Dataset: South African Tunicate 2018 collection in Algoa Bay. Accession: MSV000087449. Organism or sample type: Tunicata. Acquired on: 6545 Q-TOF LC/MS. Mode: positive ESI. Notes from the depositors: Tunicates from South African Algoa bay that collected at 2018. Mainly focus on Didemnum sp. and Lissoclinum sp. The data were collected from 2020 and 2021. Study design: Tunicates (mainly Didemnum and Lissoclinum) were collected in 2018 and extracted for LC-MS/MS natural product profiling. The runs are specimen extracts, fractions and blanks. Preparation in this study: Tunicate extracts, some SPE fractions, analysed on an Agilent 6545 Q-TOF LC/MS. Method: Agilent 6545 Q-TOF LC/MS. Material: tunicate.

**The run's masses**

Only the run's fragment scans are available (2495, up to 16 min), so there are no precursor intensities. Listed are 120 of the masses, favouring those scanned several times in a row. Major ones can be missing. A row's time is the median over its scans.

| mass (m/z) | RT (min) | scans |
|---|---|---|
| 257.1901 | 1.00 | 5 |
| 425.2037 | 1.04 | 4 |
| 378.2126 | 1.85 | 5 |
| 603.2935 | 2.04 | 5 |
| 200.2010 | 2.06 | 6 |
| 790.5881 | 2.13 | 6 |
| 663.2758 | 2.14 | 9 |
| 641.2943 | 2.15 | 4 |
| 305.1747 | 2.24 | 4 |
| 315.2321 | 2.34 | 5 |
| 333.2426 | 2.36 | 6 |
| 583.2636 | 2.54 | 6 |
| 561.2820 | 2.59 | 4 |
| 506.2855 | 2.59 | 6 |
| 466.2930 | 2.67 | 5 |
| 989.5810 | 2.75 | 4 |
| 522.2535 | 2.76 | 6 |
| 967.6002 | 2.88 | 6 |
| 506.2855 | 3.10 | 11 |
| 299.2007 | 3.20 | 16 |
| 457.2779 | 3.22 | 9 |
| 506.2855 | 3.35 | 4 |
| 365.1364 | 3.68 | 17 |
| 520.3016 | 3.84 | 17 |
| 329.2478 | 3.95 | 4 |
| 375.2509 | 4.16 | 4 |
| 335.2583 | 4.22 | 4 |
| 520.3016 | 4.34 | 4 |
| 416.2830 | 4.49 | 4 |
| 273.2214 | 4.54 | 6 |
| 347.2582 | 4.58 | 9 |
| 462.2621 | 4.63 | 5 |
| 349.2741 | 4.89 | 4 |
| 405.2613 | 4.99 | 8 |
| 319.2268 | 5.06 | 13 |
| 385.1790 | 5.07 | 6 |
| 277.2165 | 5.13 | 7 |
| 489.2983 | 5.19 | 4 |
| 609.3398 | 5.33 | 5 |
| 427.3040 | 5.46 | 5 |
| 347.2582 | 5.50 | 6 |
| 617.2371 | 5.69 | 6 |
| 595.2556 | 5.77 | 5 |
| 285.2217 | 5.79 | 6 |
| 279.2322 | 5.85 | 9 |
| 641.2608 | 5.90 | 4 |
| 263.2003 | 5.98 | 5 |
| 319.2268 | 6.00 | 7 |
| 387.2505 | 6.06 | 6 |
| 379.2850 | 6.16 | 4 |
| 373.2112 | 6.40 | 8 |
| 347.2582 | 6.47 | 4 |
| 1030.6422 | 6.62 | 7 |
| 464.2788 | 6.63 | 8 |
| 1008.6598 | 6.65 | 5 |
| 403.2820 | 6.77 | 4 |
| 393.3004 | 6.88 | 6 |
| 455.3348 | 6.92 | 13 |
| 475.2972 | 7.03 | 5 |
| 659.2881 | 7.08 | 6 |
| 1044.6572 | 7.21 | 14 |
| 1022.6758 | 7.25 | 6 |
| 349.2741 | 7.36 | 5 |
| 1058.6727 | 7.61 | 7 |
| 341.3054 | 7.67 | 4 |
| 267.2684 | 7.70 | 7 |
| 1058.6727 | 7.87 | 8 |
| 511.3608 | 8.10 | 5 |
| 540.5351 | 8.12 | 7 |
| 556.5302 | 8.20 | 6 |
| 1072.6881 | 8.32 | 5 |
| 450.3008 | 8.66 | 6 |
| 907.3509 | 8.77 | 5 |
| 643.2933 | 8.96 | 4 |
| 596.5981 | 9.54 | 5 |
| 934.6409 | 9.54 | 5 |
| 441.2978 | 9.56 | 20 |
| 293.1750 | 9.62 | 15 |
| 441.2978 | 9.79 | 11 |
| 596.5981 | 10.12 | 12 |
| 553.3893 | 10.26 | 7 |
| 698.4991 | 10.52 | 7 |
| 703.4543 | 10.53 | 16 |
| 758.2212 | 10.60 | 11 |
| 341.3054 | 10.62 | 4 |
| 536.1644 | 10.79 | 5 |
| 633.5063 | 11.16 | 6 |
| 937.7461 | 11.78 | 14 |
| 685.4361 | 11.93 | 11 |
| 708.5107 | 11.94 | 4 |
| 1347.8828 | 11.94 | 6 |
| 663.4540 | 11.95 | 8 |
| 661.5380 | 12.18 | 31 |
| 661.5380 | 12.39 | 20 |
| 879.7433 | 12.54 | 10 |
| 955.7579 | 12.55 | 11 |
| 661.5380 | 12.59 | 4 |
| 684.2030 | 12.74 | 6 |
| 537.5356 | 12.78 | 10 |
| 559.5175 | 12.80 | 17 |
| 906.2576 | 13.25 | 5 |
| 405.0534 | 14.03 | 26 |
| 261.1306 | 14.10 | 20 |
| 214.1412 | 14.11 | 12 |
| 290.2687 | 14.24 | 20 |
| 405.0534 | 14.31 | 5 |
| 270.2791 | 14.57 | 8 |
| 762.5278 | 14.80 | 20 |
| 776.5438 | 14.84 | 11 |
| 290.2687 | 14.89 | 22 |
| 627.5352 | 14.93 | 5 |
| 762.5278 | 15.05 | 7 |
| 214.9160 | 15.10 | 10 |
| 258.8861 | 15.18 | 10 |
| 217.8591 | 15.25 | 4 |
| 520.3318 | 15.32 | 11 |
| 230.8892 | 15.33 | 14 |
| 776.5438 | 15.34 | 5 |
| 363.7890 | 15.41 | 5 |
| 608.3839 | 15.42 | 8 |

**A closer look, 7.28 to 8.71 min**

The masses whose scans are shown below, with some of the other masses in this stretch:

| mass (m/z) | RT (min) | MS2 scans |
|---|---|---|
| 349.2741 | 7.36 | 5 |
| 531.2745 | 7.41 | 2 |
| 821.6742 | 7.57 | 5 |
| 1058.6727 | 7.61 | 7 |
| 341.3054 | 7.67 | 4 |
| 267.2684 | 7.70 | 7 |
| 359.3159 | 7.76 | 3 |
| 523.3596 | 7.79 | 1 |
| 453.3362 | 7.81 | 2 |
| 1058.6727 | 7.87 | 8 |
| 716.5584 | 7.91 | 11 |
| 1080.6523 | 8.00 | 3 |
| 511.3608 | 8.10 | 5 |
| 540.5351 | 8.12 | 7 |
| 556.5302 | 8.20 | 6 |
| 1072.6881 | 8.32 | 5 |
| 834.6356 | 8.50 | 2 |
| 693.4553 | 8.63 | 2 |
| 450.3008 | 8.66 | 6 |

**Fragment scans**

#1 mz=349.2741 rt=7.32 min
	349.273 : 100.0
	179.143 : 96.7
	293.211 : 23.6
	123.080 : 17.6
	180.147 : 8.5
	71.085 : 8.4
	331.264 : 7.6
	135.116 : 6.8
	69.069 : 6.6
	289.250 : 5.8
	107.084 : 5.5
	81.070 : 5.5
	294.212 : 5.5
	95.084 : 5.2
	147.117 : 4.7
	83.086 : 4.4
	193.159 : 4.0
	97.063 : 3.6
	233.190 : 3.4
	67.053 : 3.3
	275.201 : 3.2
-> The ion is C22H37O3+. Estimated probability 0.99.

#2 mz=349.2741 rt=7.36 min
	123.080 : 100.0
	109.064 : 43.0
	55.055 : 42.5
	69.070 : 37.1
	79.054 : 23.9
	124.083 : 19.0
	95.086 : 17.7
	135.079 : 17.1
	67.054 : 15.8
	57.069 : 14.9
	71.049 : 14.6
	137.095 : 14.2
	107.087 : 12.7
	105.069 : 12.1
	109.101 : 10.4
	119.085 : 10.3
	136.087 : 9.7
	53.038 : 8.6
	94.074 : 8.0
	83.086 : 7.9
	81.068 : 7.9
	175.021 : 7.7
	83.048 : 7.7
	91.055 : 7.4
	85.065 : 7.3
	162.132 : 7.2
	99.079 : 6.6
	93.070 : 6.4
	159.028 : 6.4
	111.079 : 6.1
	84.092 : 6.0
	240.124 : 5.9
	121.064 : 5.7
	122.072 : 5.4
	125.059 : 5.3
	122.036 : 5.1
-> Likely formula C22H36O3 ([M+H]+, ion C22H37O3+). Estimated probability 0.93.

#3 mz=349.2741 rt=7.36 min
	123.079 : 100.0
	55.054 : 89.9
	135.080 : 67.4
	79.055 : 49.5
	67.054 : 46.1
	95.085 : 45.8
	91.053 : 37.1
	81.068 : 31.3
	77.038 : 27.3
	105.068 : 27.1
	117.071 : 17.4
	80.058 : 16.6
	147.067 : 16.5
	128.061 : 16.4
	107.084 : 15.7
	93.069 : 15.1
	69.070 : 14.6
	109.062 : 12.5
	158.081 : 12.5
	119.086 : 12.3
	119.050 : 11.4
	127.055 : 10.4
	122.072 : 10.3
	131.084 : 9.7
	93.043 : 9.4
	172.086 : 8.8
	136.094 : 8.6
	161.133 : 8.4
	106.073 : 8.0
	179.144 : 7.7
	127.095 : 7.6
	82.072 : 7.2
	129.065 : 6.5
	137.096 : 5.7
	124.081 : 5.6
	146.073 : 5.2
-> Likely formula C22H36O3 ([M+H]+, ion C22H37O3+). Estimated probability 0.94.

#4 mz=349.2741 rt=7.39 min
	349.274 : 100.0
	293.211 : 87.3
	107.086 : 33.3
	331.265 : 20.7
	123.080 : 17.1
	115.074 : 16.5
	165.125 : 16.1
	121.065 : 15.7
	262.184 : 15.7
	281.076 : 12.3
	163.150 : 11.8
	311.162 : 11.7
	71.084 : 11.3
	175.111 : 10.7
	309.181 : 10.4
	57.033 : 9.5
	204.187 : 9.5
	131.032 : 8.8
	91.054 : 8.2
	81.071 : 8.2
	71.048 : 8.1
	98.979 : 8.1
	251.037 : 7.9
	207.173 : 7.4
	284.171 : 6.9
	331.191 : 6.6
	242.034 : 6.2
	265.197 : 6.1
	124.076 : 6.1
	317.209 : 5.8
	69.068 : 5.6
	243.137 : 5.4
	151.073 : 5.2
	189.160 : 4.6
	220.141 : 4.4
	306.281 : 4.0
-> The ion is C22H37O3+. Estimated probability 0.98.
Candidates for C22H36O3 [M+H]+, with the chance of each:
19% tert-butyl 2-(dicyclohexylmethylidene)-3-oxopentanoate, CCC(=O)C(C(=O)OC(C)(C)C)=C(C1CCCCC1)C1CCCCC1
9% 2-methylpropyl 2-(dicyclohexylmethylidene)-3-oxopentanoate, CCC(=O)C(C(=O)OCC(C)C)=C(C1CCCCC1)C1CCCCC1
6% 12,15-Epoxy-13,14-dimethyleicosa-10,12,14-trienoic acid, CCCCCc1oc(C=CCCCCCCCCC(=O)O)c(C)c1C
66% something else

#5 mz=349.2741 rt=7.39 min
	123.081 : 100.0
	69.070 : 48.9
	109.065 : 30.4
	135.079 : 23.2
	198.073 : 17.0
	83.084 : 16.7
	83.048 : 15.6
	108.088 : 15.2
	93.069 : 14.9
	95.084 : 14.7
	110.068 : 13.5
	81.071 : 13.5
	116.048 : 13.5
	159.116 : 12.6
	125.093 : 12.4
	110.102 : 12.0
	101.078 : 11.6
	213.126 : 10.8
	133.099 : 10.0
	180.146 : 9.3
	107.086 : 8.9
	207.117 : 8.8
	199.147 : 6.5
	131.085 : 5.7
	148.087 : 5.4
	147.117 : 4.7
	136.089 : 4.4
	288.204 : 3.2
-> The ion is C22H37O3+. Estimated probability 0.97.
Candidates for C22H36O3 [M+H]+, with the chance of each:
5% CCCC=Cc1oc(CCCCCCCCCCC(=O)O)c(C)c1C
5% 12,15-Epoxy-13,14-dimethyleicosa-10,12,14-trienoic acid, CCCCCc1oc(C=CCCCCCCCCC(=O)O)c(C)c1C
90% something else

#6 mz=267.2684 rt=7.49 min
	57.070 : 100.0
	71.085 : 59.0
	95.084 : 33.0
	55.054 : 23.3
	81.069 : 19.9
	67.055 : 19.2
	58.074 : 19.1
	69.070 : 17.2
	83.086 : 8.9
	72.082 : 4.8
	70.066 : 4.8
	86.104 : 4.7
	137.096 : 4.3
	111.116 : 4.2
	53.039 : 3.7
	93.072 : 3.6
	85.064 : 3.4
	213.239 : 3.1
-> The ion is C18H35O+. Estimated probability 1.00. Class: Fatty Acyls.

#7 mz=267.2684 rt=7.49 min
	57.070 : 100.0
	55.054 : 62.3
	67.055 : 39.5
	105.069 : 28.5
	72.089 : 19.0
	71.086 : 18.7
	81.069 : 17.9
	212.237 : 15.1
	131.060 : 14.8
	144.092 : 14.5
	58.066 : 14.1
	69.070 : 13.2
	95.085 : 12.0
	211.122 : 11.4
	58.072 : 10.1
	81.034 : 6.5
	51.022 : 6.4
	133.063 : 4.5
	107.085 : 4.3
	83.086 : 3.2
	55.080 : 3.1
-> The ion is C18H35O+. Estimated probability 1.00.

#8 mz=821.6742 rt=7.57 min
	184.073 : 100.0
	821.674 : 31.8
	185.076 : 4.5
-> The ion is C45H94N2O8P+. Estimated probability 0.98. Class: Glycerophospholipids.

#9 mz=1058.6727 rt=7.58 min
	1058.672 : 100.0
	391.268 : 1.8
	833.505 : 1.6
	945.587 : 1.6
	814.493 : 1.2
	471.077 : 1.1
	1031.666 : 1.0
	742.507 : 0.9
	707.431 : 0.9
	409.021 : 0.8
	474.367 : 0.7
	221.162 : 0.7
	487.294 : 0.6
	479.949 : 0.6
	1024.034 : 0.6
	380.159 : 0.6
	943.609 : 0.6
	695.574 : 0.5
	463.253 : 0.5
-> Likely formula C53H93N7O13 ([M+Na]+, ion C53H93N7NaO13+). Estimated probability 0.75. Class: Peptidomimetics.
Candidates for C53H93N7O13 [M+Na]+, with the chance of each:
36% CC(C)CCCCCCCCCCC1OC(=O)C(CC(C)C)NC(=O)C(CC(C)C)NC(=O)C(CC(=O)O)NC(=O)C(C(C)C)NC(=O)C(CC(C)C)NC(=O)C(CC(C)C)NC(=O)C(CCC(=O)O)NC1=O
3% Surfactin C, CC(C)CCCCCCCCCC1CC(O)=NC(CCC(=O)O)C(O)=NC(CC(C)C)C(O)=NC(CC(C)C)C(O)=NC(C(C)C)C(O)=NC(CC(=O)O)C(O)=NC(CC(C)C)C(O)=NC(CC(C)C)C(=O)O1
61% something else

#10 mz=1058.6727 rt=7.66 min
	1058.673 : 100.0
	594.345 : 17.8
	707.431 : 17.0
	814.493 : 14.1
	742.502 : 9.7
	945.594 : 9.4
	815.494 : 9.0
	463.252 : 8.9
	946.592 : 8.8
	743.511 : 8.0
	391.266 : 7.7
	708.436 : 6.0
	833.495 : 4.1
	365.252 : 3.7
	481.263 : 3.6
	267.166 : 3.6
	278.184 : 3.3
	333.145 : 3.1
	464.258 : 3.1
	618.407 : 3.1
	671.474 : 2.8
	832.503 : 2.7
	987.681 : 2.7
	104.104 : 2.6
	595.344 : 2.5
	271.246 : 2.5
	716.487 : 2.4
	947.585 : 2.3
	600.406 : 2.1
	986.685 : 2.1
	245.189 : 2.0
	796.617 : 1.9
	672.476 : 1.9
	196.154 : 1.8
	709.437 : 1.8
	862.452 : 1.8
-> Likely formula C53H93N7O13 ([M+Na]+, ion C53H93N7NaO13+). Estimated probability 0.93. Class: Peptidomimetics.

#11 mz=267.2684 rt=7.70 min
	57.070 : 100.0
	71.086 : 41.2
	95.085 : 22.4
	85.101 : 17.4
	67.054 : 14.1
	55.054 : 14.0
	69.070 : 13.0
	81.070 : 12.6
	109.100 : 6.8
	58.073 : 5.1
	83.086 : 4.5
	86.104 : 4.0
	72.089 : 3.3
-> The ion is C18H35O+. Estimated probability 1.00. Class: Fatty Acyls.

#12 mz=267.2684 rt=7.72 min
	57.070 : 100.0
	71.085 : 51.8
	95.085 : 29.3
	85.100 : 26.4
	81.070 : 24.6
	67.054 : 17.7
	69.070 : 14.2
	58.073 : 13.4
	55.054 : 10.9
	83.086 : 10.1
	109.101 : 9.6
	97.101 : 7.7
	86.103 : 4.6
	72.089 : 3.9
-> The ion is C18H35O+. Estimated probability 1.00. Class: Fatty Acyls.

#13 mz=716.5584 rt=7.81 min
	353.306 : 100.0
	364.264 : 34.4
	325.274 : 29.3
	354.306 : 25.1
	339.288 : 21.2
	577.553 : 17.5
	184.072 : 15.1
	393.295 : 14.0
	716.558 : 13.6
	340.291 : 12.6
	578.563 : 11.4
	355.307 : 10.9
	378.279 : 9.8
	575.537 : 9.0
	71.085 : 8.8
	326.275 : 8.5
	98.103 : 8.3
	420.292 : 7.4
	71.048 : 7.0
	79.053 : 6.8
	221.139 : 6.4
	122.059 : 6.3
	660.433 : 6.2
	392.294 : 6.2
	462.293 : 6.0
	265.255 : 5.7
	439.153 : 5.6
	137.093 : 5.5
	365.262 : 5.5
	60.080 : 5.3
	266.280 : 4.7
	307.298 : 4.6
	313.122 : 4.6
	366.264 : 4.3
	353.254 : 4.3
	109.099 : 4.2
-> The ion is C40H79NO7P+. Estimated probability 0.99. Class: Glycerophospholipids.

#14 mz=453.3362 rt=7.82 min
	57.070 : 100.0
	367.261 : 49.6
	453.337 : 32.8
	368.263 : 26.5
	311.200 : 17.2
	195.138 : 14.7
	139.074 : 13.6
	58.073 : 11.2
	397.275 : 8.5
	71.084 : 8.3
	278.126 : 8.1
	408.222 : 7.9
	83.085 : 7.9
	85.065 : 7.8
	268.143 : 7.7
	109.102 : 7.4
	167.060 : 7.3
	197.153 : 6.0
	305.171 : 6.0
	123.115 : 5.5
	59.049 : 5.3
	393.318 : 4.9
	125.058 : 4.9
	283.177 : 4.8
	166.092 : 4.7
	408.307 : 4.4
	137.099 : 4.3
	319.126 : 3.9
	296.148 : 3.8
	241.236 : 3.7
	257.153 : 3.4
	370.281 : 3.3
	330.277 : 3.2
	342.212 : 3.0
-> The ion is C30H45O3+. Estimated probability 0.90.

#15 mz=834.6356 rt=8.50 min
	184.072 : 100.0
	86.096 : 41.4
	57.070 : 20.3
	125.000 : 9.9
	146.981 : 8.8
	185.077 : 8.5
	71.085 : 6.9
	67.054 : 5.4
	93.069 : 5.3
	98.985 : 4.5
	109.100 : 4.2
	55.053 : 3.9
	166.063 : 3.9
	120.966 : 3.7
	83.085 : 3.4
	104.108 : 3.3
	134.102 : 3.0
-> Likely formula C49H88NO7P ([M+H]+, ion C49H89NO7P+). Estimated probability 0.81. Class: Glycerophospholipids.

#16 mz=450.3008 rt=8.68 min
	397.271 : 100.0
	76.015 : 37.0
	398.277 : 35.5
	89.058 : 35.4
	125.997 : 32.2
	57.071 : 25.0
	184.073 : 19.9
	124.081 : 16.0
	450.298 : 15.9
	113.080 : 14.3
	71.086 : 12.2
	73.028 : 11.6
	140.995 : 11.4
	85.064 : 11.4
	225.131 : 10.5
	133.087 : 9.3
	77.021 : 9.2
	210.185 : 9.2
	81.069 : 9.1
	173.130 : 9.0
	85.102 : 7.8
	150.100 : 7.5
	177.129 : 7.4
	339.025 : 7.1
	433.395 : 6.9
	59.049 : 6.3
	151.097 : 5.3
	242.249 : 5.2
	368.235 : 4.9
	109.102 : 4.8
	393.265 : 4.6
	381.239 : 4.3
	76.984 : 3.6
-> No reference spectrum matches. No confident formula. Low-mass fragments fit 133.087 C6H13O3+, 85.102 C6H13+, 81.069 C6H9+, 73.028 C3H5O2+, 71.086 C5H11+.

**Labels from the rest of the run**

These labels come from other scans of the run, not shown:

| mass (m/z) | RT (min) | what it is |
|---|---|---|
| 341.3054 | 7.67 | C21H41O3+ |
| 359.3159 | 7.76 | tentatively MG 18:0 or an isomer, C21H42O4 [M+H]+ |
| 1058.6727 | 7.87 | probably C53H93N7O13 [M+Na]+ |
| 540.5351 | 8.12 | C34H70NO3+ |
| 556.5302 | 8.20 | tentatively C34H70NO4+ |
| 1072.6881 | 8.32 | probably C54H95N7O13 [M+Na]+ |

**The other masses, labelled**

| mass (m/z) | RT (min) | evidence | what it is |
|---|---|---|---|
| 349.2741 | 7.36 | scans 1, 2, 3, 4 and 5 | probably C22H36O3 [M+H]+ |
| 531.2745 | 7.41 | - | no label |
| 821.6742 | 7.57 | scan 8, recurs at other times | C45H94N2O8P+ (perhaps background, or a peak's tail) |
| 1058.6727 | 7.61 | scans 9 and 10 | probably C53H93N7O13 [M+Na]+ |
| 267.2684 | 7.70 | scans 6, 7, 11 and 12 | C18H35O+ |
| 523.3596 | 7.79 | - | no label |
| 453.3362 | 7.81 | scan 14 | C30H45O3+ |
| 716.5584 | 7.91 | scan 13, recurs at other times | C40H79NO7P+ (perhaps background, or a peak's tail) |
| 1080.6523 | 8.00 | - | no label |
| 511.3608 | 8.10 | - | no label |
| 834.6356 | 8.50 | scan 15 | probably C49H88NO7P [M+H]+ |
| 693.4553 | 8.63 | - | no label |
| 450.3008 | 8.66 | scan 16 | no label |